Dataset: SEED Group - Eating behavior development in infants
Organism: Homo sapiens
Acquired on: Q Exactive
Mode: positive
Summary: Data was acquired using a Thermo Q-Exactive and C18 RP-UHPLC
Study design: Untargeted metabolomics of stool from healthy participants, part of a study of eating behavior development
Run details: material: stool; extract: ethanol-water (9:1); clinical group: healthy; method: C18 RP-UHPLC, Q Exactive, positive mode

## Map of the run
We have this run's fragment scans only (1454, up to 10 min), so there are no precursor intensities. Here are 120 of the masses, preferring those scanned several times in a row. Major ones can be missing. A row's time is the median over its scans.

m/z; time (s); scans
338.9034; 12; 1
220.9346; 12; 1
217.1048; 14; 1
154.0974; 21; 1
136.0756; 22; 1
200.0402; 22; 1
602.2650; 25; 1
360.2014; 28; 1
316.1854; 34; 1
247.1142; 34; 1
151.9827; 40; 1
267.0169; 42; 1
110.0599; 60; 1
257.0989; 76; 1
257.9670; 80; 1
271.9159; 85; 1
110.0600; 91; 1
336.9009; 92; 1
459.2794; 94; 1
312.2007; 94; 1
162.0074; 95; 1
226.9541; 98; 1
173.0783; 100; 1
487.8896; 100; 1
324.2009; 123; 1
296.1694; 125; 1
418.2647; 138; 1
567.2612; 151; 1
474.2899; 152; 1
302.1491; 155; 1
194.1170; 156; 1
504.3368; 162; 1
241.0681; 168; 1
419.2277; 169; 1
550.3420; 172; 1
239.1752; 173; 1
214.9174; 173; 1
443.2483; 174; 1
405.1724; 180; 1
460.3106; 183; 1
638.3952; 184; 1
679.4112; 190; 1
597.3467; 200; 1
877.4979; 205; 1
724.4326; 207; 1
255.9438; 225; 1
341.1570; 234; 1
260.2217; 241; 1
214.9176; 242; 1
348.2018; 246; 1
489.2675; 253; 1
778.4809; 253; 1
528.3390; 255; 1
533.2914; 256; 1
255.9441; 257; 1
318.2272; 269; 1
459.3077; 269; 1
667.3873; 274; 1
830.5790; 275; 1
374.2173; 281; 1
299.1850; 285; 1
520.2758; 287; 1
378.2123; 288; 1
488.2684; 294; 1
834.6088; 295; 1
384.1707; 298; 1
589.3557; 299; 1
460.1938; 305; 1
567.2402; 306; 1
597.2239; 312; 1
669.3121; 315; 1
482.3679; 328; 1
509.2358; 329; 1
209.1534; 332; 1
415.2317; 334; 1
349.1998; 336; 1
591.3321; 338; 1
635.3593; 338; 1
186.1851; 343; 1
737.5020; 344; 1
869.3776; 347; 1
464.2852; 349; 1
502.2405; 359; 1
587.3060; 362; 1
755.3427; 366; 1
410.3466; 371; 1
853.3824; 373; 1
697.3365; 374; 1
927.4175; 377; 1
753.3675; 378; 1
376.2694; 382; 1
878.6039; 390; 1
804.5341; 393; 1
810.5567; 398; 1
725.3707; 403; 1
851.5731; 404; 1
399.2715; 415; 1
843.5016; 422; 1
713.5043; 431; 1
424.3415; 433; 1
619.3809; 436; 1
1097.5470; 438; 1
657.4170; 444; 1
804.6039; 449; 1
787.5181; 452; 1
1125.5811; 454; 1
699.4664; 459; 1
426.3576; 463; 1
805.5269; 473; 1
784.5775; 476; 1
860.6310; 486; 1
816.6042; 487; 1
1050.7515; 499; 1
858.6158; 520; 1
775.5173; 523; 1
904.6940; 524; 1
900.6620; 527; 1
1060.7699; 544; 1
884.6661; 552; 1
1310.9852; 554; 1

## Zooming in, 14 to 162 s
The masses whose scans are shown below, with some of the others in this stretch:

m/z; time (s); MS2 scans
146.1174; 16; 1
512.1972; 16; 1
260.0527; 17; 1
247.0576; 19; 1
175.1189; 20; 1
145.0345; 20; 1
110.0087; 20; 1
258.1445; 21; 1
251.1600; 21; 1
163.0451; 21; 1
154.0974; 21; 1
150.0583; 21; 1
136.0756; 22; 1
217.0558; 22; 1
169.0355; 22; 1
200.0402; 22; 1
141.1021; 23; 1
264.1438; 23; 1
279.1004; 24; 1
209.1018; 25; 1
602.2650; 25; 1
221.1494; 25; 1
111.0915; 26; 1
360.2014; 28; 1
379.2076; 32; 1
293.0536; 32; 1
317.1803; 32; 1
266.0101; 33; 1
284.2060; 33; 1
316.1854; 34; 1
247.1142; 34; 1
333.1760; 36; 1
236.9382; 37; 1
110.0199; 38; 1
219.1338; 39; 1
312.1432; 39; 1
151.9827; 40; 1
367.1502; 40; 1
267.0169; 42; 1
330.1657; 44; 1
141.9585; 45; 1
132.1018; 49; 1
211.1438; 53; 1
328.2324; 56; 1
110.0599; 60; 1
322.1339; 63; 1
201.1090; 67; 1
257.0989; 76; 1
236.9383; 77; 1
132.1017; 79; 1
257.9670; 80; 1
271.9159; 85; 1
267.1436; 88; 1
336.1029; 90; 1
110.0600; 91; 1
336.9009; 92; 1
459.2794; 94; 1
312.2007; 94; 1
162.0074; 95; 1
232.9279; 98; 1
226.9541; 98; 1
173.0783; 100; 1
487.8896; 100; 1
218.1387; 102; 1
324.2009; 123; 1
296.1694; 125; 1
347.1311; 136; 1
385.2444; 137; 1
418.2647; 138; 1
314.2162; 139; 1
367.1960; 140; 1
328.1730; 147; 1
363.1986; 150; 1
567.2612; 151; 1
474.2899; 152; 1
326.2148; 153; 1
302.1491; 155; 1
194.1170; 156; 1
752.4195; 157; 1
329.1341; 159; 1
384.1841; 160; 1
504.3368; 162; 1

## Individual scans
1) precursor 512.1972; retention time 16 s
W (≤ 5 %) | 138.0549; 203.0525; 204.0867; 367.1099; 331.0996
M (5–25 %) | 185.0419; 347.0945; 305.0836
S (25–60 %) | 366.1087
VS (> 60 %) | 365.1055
The ion is C20H34NO14+. A better scan would help confirm this.

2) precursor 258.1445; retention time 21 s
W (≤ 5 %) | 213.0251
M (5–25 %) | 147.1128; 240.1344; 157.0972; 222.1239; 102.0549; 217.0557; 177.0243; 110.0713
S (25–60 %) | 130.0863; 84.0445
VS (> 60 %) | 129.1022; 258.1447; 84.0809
The ion is C11H20N3O4+. Likely class: Carboxylic acids and derivatives.
Peak formulas, by exact mass:
- 84.0445: C4H6NO+
- 84.0809: C5H10N+
- 102.0549: C4H8NO2+
- 110.0713: C5H8N3+
- 129.1022: C6H13N2O+
- 130.0863: C6H12NO2+
- 147.1128: C6H15N2O2+
- 157.0972: C7H13N2O2+
- 222.1239: C11H16N3O2+ (2 H2O lost)
- 240.1344: C11H18N3O3+ (H2O lost)
- 258.1447: C11H20N3O4+ (precursor)

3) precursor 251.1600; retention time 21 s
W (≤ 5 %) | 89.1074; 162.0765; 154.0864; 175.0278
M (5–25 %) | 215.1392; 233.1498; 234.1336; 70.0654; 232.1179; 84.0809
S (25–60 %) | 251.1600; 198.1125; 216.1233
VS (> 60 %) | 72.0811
C10H23N2O5+; most likely C10H22N2O5 as [M+H]+. No structure assigned. Likely class: Organooxygen compounds.
Possible structures for C10H22N2O5 [M+H]+ (probability):
- NCCCCNCC(=O)C(O)C(O)C(O)CO (in silico) 0.05
- NCCCCNC1C(O)OC(CO)C(O)C1O (in silico) 0.04
- NCCCCNCC1(O)OC(CO)C(O)C1O (in silico) 0.04
- NCCCCNC(C=O)C(O)C(O)C(O)CO (in silico) 0.03
- not listed 0.84
Peak formulas, by exact mass:
- 70.0654: C4H8N+
- 72.0811: C4H10N+
- 84.0809: C5H10N+
- 89.1074: C4H13N2+
- 198.1125: C10H16NO3+ (2 H2O + NH3 lost)
- 215.1392: C10H19N2O3+ (2 H2O lost)
- 216.1233: C10H18NO4+ (H2O + NH3 lost)
- 233.1498: C10H21N2O4+ (H2O lost)
- 234.1336: C10H20NO5+ (NH3 lost)
- 251.1600: C10H23N2O5+ (precursor)

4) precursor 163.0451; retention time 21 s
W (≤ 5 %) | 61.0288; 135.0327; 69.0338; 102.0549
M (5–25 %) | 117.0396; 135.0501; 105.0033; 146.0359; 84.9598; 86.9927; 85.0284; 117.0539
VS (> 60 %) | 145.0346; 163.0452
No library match. No confident formula. Precursor loses H2O to 145.0346, CO to 135.0501, CH2O2 to 117.0396. Low-mass fragments fit 117.0539 C5H9O3+.

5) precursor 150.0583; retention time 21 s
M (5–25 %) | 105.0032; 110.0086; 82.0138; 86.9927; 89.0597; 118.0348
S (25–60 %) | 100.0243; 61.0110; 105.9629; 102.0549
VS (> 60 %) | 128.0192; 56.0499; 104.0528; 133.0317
C5H11NO2S, seen as [M+H]+; assigned to Methionine, CSCCC(N)C(=O)O. Likely class: Carboxylic acids and derivatives.
Possible structures for C5H11NO2S [M+H]+ (probability):
- Methionine, CSCCC(N)C(=O)O 0.91
- not listed 0.09
Peak formulas, by exact mass:
- 56.0499: C3H6N+ (C2H6O2S lost)
- 61.0110: C2H5S+ (C3H7NO2 lost)
- 89.0597: C4H9O2+ (CH3NS lost)
- 102.0549: C4H8NO2+ (CH4S lost)
- 104.0528: C4H10NS+ (CH2O2 lost)
- 133.0317: C5H9O2S+ (NH3 lost)

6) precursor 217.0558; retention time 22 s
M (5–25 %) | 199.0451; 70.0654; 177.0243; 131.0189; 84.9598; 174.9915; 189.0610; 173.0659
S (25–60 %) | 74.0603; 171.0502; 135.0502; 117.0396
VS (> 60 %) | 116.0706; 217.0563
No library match. No confident formula. Precursor loses H2O to 199.0451, CO to 189.0610, CH2O2 to 171.0502.

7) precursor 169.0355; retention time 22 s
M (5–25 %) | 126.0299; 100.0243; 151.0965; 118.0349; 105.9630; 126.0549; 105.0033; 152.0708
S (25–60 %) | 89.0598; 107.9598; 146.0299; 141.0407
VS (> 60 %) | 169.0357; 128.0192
The ion is C5H5N4O3+. A better scan would help confirm this. Much of the strong signal is not assigned to this ion.

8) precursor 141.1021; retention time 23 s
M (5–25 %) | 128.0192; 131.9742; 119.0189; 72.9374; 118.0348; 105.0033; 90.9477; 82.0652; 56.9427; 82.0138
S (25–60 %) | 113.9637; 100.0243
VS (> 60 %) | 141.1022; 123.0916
C7H13N2O+; most likely C7H12N2O as [M+H]+. No structure assigned. Much of the strong signal is not assigned to this ion.

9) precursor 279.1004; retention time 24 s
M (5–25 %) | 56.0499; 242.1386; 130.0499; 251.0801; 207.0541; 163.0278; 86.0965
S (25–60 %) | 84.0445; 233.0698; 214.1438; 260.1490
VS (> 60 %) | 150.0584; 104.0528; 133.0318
[M+H]+ of C10H18N2O5S. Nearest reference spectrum gamma-Glutamylmethionine, CSCCC(NC(=O)CCC(N)C(=O)O)C(=O)O; the fit is partial, so an isomer is as likely. Class: Carboxylic acids and derivatives.
Peak formulas, by exact mass:
- 56.0499: C3H6N+
- 84.0445: C4H6NO+
- 104.0528: C4H10NS+
- 130.0499: C5H8NO3+
- 133.0318: C5H9O2S+
- 150.0584: C5H12NO2S+

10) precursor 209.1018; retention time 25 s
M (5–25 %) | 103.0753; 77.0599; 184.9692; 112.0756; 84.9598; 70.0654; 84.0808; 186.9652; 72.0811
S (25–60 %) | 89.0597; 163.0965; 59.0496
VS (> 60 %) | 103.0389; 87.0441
The ion is C8H17O6+.
Peak formulas, by exact mass:
- 59.0496: C3H7O+
- 77.0599: C3H9O2+
- 87.0441: C4H7O2+
- 89.0597: C4H9O2+
- 103.0389: C4H7O3+
- 103.0753: C5H11O2+
- 163.0965: C7H15O4+ (CH2O2 lost)

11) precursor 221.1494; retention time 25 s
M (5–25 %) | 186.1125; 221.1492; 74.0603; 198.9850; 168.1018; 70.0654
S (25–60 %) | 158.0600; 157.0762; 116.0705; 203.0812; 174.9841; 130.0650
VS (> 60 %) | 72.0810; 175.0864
Tentative composition C9H21N2O4+. Much of the strong signal is not assigned to this ion.

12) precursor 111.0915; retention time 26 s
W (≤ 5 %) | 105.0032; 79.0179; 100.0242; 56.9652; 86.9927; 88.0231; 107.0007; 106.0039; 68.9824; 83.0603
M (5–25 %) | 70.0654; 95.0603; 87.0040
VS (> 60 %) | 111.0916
The ion is C6H11N2+.
Peak formulas, by exact mass:
- 70.0654: C4H8N+ (C2H3N lost)
- 83.0603: C4H7N2+ (C2H4 lost)
- 95.0603: C5H7N2+ (CH4 lost)
- 111.0916: C6H11N2+ (precursor)

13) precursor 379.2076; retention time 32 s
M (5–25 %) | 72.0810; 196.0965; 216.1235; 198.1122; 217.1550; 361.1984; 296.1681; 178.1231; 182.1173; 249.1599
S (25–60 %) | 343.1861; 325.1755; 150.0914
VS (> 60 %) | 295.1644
C16H31N2O8+; most likely C16H30N2O8 as [M+H]+. No structure assigned. Likely class: Carboxylic acids and derivatives.
Possible structures for C16H30N2O8 [M+H]+ (probability):
- CC(C)C(NC(=O)C(NCC(=O)C(O)C(O)C(O)CO)C(C)C)C(=O)O (in silico) 0.15
- CC(C)C(NC(=O)C(NCC1(O)OCC(O)C(O)C1O)C(C)C)C(=O)O (in silico) 0.04
- not listed 0.81
Peak formulas, by exact mass:
- 72.0810: C4H10N+
- 150.0914: C9H12NO+
- 178.1231: C11H16NO+
- 182.1173: C10H16NO2+
- 196.0965: C10H14NO3+
- 198.1122: C10H16NO3+
- 216.1235: C10H18NO4+
- 217.1550: C10H21N2O3+
- 249.1599: C14H21N2O2+
- 295.1644: C15H23N2O4+
- 325.1755: C16H25N2O5+ (3 H2O lost)
- 343.1861: C16H27N2O6+ (2 H2O lost)
- 361.1984: C16H29N2O7+ (H2O lost)

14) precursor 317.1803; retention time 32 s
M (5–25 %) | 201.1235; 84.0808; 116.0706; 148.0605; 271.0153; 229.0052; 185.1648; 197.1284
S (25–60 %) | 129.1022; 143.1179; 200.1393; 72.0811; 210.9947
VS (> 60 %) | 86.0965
C13H25N4O5+; most likely C13H24N4O5 as [M+H]+. No structure assigned.
Peak formulas, by exact mass:
- 72.0811: C4H10N+
- 84.0808: C5H10N+
- 86.0965: C5H12N+
- 116.0706: C5H10NO2+
- 129.1022: C6H13N2O+
- 143.1179: C7H15N2O+
- 148.0605: C5H10NO4+
- 185.1648: C10H21N2O+
- 197.1284: C10H17N2O2+
- 200.1393: C9H18N3O2+
- 201.1235: C9H17N2O3+

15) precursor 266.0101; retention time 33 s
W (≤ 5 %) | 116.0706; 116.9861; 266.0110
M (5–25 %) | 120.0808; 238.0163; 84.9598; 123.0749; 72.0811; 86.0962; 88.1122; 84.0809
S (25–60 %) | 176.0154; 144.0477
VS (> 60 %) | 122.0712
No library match. No confident formula. Precursor loses CO to 238.0163.

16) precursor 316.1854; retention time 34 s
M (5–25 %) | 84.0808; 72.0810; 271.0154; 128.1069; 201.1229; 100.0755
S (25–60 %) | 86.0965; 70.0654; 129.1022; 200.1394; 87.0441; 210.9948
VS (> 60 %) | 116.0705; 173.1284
C14H26N3O5+; most likely C14H25N3O5 as [M+H]+. No structure assigned.
Peak formulas, by exact mass:
- 70.0654: C4H8N+
- 72.0810: C4H10N+
- 84.0808: C5H10N+
- 86.0965: C5H12N+
- 87.0441: C4H7O2+
- 100.0755: C5H10NO+
- 116.0705: C5H10NO2+
- 128.1069: C7H14NO+
- 129.1022: C6H13N2O+
- 173.1284: C8H17N2O2+
- 200.1394: C9H18N3O2+
- 201.1229: C9H17N2O3+

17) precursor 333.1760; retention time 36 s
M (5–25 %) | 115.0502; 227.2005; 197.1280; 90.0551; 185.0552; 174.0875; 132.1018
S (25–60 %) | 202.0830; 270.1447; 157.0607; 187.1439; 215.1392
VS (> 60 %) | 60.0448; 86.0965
[M+H]+ of C13H24N4O6; a weak lead is Leu-Asn-Ser, CC(C)CC(N)C(=O)NC(CC(N)=O)C(=O)NC(CO)C(=O)O or something close to it.
Peak formulas, by exact mass:
- 60.0448: C2H6NO+
- 86.0965: C5H12N+
- 90.0551: C3H8NO2+
- 115.0502: C4H7N2O2+
- 132.1018: C6H14NO2+
- 157.0607: C6H9N2O3+
- 174.0875: C6H12N3O3+
- 185.0552: C7H9N2O4+
- 187.1439: C9H19N2O2+
- 197.1280: C10H17N2O2+
- 202.0830: C7H12N3O4+
- 215.1392: C10H19N2O3+
- 270.1447: C12H20N3O4+ (CH5NO2 lost)

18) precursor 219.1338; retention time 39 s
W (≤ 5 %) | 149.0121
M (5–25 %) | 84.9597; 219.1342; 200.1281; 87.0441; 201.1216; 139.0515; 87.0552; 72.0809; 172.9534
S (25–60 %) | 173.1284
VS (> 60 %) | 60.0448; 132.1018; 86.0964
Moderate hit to Serylleucine, OCC(N)C(=O)NC(CC(C)C)C(=O)O; C9H18N2O4 as [M+H]+. The formula is firmer than the structure. The isomer Ser-Ile (CCC(C)C(NC(=O)C(N)CO)C(=O)O) fits about as well. Belongs to Organic acids and derivatives > Carboxylic acids and derivatives.
Peak formulas, by exact mass:
- 60.0448: C2H6NO+
- 72.0809: C4H10N+
- 86.0964: C5H12N+
- 87.0552: C3H7N2O+
- 132.1018: C6H14NO2+ (C3H5NO2 lost)
- 173.1284: C8H17N2O2+ (CH2O2 lost)
- 219.1342: C9H19N2O4+ (precursor)

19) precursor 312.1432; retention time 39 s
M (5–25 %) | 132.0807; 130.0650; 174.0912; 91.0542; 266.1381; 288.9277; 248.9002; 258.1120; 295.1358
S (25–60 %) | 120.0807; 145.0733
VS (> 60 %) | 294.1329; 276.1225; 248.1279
C15H22NO6+; most likely C15H21NO6 as [M+H]+. No structure assigned.
Possible structures for C15H21NO6 [M+H]+ (probability):
- CC1OC(O)(CNC(Cc2ccccc2)C(=O)O)C(O)C1O (in silico) 0.13
- not listed 0.87
Peak formulas, by exact mass:
- 91.0542: C7H7+
- 120.0807: C8H10N+
- 130.0650: C9H8N+
- 132.0807: C9H10N+
- 174.0912: C11H12NO+
- 248.1279: C14H18NO3+ (CH2O2 + H2O lost)
- 258.1120: C15H16NO3+ (3 H2O lost)
- 266.1381: C14H20NO4+ (CH2O2 lost)
- 276.1225: C15H18NO4+ (2 H2O lost)
- 294.1329: C15H20NO5+ (H2O lost)

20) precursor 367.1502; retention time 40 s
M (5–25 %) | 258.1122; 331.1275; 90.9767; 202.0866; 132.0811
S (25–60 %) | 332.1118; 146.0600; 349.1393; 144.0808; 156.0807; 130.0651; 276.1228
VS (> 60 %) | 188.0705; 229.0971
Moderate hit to 1-beta-D-Glucopyranosyl-L-tryptophan, OC(=O)C(N)Cc1cn(C2OC(CO)C(O)C(O)C2O)c2ccccc12; C17H22N2O7 as [M+H]+. The formula is firmer than the structure. Class: Nucleoside and nucleotide analogues.
Peak formulas, by exact mass:
- 130.0651: C9H8N+
- 132.0811: C9H10N+
- 144.0808: C10H10N+
- 146.0600: C9H8NO+
- 156.0807: C11H10N+
- 188.0705: C11H10NO2+
- 202.0866: C12H12NO2+
- 229.0971: C13H13N2O2+
- 258.1122: C15H16NO3+
- 276.1228: C15H18NO4+ (C2H5NO3 lost)
- 332.1118: C17H18NO6+ (H2O + NH3 lost)

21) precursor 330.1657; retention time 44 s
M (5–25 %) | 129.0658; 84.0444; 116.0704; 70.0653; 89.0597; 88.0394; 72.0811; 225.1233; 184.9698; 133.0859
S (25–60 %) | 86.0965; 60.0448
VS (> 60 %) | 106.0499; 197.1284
The ion is C14H24N3O6+.
Peak formulas, by exact mass:
- 60.0448: C2H6NO+
- 70.0653: C4H8N+
- 72.0811: C4H10N+
- 84.0444: C4H6NO+
- 86.0965: C5H12N+
- 88.0394: C3H6NO2+
- 89.0597: C4H9O2+
- 106.0499: C3H8NO3+
- 116.0704: C5H10NO2+
- 129.0658: C5H9N2O2+
- 197.1284: C10H17N2O2+
- 225.1233: C11H17N2O3+

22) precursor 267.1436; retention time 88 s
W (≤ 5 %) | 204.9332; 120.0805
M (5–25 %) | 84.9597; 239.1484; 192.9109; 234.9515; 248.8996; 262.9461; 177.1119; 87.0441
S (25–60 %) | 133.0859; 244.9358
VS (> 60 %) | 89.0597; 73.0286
C11H23O7+; most likely C11H22O7 as [M+H]+. No structure assigned.
Possible structures for C11H22O7 [M+H]+ (probability):
- O=COCCOCCOCCOCCOCCO (in silico) 0.16
- not listed 0.84
Peak formulas, by exact mass:
- 73.0286: C3H5O2+
- 87.0441: C4H7O2+
- 89.0597: C4H9O2+
- 177.1119: C8H17O4+ (C3H6O3 lost)
- 239.1484: C10H23O6+ (CO lost)

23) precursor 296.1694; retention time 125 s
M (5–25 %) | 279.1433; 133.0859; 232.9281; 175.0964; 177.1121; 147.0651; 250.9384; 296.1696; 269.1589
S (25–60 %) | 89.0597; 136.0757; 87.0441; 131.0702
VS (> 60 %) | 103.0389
The ion is C12H26NO7+.
Peak formulas, by exact mass:
- 87.0441: C4H7O2+
- 89.0597: C4H9O2+
- 103.0389: C4H7O3+
- 131.0702: C6H11O3+
- 147.0651: C6H11O4+
- 175.0964: C8H15O4+
- 177.1121: C8H17O4+
- 269.1589: C11H25O7+ (HCN lost)
- 279.1433: C12H23O7+ (NH3 lost)
- 296.1696: C12H26NO7+ (precursor)

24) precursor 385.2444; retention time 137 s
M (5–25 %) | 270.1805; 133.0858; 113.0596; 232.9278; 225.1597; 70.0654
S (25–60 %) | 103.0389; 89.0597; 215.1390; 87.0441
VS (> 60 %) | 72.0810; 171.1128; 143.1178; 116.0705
C18H33N4O5+; most likely C18H32N4O5 as [M+H]+. No structure assigned.
Peak formulas, by exact mass:
- 70.0654: C4H8N+
- 72.0810: C4H10N+
- 87.0441: C4H7O2+
- 103.0389: C4H7O3+
- 113.0596: C6H9O2+
- 116.0705: C5H10NO2+
- 143.1178: C7H15N2O+
- 171.1128: C8H15N2O2+
- 215.1390: C10H19N2O3+
- 225.1597: C12H21N2O2+
- 270.1805: C13H24N3O3+

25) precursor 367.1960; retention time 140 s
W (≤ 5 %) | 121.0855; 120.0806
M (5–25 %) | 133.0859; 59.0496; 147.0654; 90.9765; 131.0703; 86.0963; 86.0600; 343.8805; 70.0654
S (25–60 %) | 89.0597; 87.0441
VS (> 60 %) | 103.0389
C16H31O9+; most likely C16H30O9 as [M+H]+. No structure assigned.
Possible structures for C16H30O9 [M+H]+ (probability):
- O=C1COCCOCCOCCOCCOCCOCCOCCO1 (in silico) 0.17
- not listed 0.83
Peak formulas, by exact mass:
- 59.0496: C3H7O+
- 87.0441: C4H7O2+
- 89.0597: C4H9O2+
- 103.0389: C4H7O3+
- 121.0855: C5H13O3+
- 131.0703: C6H11O3+
- 147.0654: C6H11O4+

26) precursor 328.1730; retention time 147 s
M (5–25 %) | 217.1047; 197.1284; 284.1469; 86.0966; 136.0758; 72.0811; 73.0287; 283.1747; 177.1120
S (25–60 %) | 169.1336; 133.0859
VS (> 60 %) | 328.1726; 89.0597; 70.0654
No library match. No confident formula. Low-mass fragments fit 136.0758 C8H10NO+, 89.0597 C4H9O2+, 86.0966 C5H12N+, 73.0287 C3H5O2+, 72.0811 C4H10N+, 70.0654 C4H8N+.

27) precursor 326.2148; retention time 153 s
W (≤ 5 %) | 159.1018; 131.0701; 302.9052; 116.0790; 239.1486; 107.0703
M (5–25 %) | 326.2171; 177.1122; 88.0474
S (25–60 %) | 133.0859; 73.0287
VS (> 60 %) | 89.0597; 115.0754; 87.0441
C14H32NO7+; most likely C14H28O7 as [M+NH4]+. No structure assigned.
Possible structures (probability):
- 21-Crown-7, C1COCCOCCOCCOCCOCCOCCO1 as [M+NH4]+ 0.45
- C=COCCOCCOCCOCCOCCOCCO as [M+NH4]+ 0.12
- 2-methyl-1,3,6,9,12,15,18-heptaoxacycloicosane, CC1OCCOCCOCCOCCOCCOCCO1 as [M+NH4]+ 0.07
- NCCOCCOCCOCCOCCOCCOCCO as [M+H]+ 0.03
- not listed 0.33
Peak formulas, by exact mass:
- 73.0287: C3H5O2+
- 87.0441: C4H7O2+
- 89.0597: C4H9O2+
- 115.0754: C6H11O2+
- 159.1018: C8H15O3+
- 177.1122: C8H17O4+
- 326.2171: C14H32NO7+ (precursor)

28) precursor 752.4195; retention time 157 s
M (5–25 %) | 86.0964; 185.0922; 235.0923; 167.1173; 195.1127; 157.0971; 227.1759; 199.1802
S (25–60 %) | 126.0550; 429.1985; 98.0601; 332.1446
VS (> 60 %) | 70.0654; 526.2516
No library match. No confident formula. Low-mass fragments fit 86.0964 C5H12N+, 70.0654 C4H8N+.

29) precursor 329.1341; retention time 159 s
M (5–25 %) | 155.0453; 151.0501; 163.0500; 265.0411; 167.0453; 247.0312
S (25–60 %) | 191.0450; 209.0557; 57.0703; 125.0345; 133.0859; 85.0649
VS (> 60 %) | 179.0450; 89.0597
C14H21N2O7+; most likely C14H20N2O7 as [M+H]+. No structure assigned.
Peak formulas, by exact mass:
- 57.0703: C4H9+
- 85.0649: C5H9O+
- 89.0597: C4H9O2+
- 125.0345: C5H5N2O2+
- 151.0501: C7H7N2O2+
- 155.0453: C6H7N2O3+
- 163.0500: C8H7N2O2+
- 167.0453: C7H7N2O3+
- 179.0450: C8H7N2O3+
- 209.0557: C9H9N2O4+

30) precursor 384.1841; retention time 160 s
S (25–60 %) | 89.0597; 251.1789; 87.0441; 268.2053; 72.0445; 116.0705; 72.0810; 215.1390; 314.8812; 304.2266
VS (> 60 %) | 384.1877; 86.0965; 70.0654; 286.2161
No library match. Formula candidates: C19H30NO5S+, score 0.44. Precursor loses SO3 to 304.2266. Low-mass fragments fit 116.0705 C5H10NO2+, 89.0597 C4H9O2+, 87.0441 C4H7O2+, 86.0965 C5H12N+, 72.0810 C4H10N+, 72.0445 C3H6NO+, 70.0654 C4H8N+.

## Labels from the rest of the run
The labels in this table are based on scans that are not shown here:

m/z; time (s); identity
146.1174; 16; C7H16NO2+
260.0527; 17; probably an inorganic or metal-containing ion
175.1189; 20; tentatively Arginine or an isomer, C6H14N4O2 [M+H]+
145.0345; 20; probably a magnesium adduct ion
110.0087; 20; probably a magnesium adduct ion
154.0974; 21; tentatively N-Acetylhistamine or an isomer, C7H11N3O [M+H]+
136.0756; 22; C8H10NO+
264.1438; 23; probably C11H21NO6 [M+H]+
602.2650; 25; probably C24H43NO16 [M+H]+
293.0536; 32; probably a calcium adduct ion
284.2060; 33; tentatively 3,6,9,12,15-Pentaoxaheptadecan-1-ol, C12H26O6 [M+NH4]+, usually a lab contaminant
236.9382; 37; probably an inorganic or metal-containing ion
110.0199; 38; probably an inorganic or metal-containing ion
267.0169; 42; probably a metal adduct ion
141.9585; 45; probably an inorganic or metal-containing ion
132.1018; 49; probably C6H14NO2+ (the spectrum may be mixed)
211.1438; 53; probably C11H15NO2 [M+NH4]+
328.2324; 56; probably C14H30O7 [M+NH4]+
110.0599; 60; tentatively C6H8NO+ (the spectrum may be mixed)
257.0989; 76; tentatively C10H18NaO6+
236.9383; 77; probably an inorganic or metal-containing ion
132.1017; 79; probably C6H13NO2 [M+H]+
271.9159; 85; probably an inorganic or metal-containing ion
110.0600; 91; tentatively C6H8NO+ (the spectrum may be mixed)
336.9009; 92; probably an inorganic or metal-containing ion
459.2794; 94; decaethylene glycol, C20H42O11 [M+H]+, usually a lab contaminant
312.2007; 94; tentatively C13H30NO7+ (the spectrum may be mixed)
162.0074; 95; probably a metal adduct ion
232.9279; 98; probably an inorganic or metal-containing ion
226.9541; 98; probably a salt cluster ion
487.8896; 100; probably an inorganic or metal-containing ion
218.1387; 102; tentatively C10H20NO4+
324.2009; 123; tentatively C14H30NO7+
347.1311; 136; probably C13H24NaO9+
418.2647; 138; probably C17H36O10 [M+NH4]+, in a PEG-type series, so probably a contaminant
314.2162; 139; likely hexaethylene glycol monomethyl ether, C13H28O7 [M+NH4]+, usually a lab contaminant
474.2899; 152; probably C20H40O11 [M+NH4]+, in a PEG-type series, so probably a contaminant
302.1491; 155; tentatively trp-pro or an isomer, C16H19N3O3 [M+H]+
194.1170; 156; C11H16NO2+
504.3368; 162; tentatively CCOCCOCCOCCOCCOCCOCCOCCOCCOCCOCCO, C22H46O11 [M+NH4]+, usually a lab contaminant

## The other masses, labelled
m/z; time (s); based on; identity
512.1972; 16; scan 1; probably C20H34NO14+
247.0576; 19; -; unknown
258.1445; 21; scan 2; C11H20N3O4+
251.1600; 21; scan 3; probably C10H22N2O5 [M+H]+
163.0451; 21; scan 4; unknown
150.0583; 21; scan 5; Methionine, C5H11NO2S [M+H]+
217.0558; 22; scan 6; unknown
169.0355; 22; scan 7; probably C5H5N4O3+ (the spectrum may be mixed)
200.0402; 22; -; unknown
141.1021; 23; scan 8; probably C7H12N2O [M+H]+ (the spectrum may be mixed)
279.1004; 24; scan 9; tentatively gamma-Glutamylmethionine or an isomer, C10H18N2O5S [M+H]+
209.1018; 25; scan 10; C8H17O6+
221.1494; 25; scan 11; tentatively C9H21N2O4+ (the spectrum may be mixed)
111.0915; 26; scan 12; C6H11N2+
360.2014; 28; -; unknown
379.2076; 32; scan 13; probably C16H30N2O8 [M+H]+
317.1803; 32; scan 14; probably C13H24N4O5 [M+H]+
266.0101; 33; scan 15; unknown
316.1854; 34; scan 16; probably C14H25N3O5 [M+H]+
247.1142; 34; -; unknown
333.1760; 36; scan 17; tentatively Leu-Asn-Ser or an isomer, C13H24N4O6 [M+H]+
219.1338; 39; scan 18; tentatively Serylleucine or an isomer, C9H18N2O4 [M+H]+
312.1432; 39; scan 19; probably C15H21NO6 [M+H]+
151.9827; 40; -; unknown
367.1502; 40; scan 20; tentatively 1-beta-D-Glucopyranosyl-L-tryptophan or an isomer, C17H22N2O7 [M+H]+
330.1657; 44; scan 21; C14H24N3O6+
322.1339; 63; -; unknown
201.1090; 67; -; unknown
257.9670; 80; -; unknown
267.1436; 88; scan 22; probably C11H22O7 [M+H]+
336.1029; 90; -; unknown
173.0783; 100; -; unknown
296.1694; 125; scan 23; C12H26NO7+
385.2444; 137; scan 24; probably C18H32N4O5 [M+H]+
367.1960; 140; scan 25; probably C16H30O9 [M+H]+
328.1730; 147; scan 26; unknown
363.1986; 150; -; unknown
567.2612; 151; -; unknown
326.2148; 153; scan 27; probably C14H28O7 [M+NH4]+
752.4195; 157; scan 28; unknown
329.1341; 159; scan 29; probably C14H20N2O7 [M+H]+
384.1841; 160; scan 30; unknown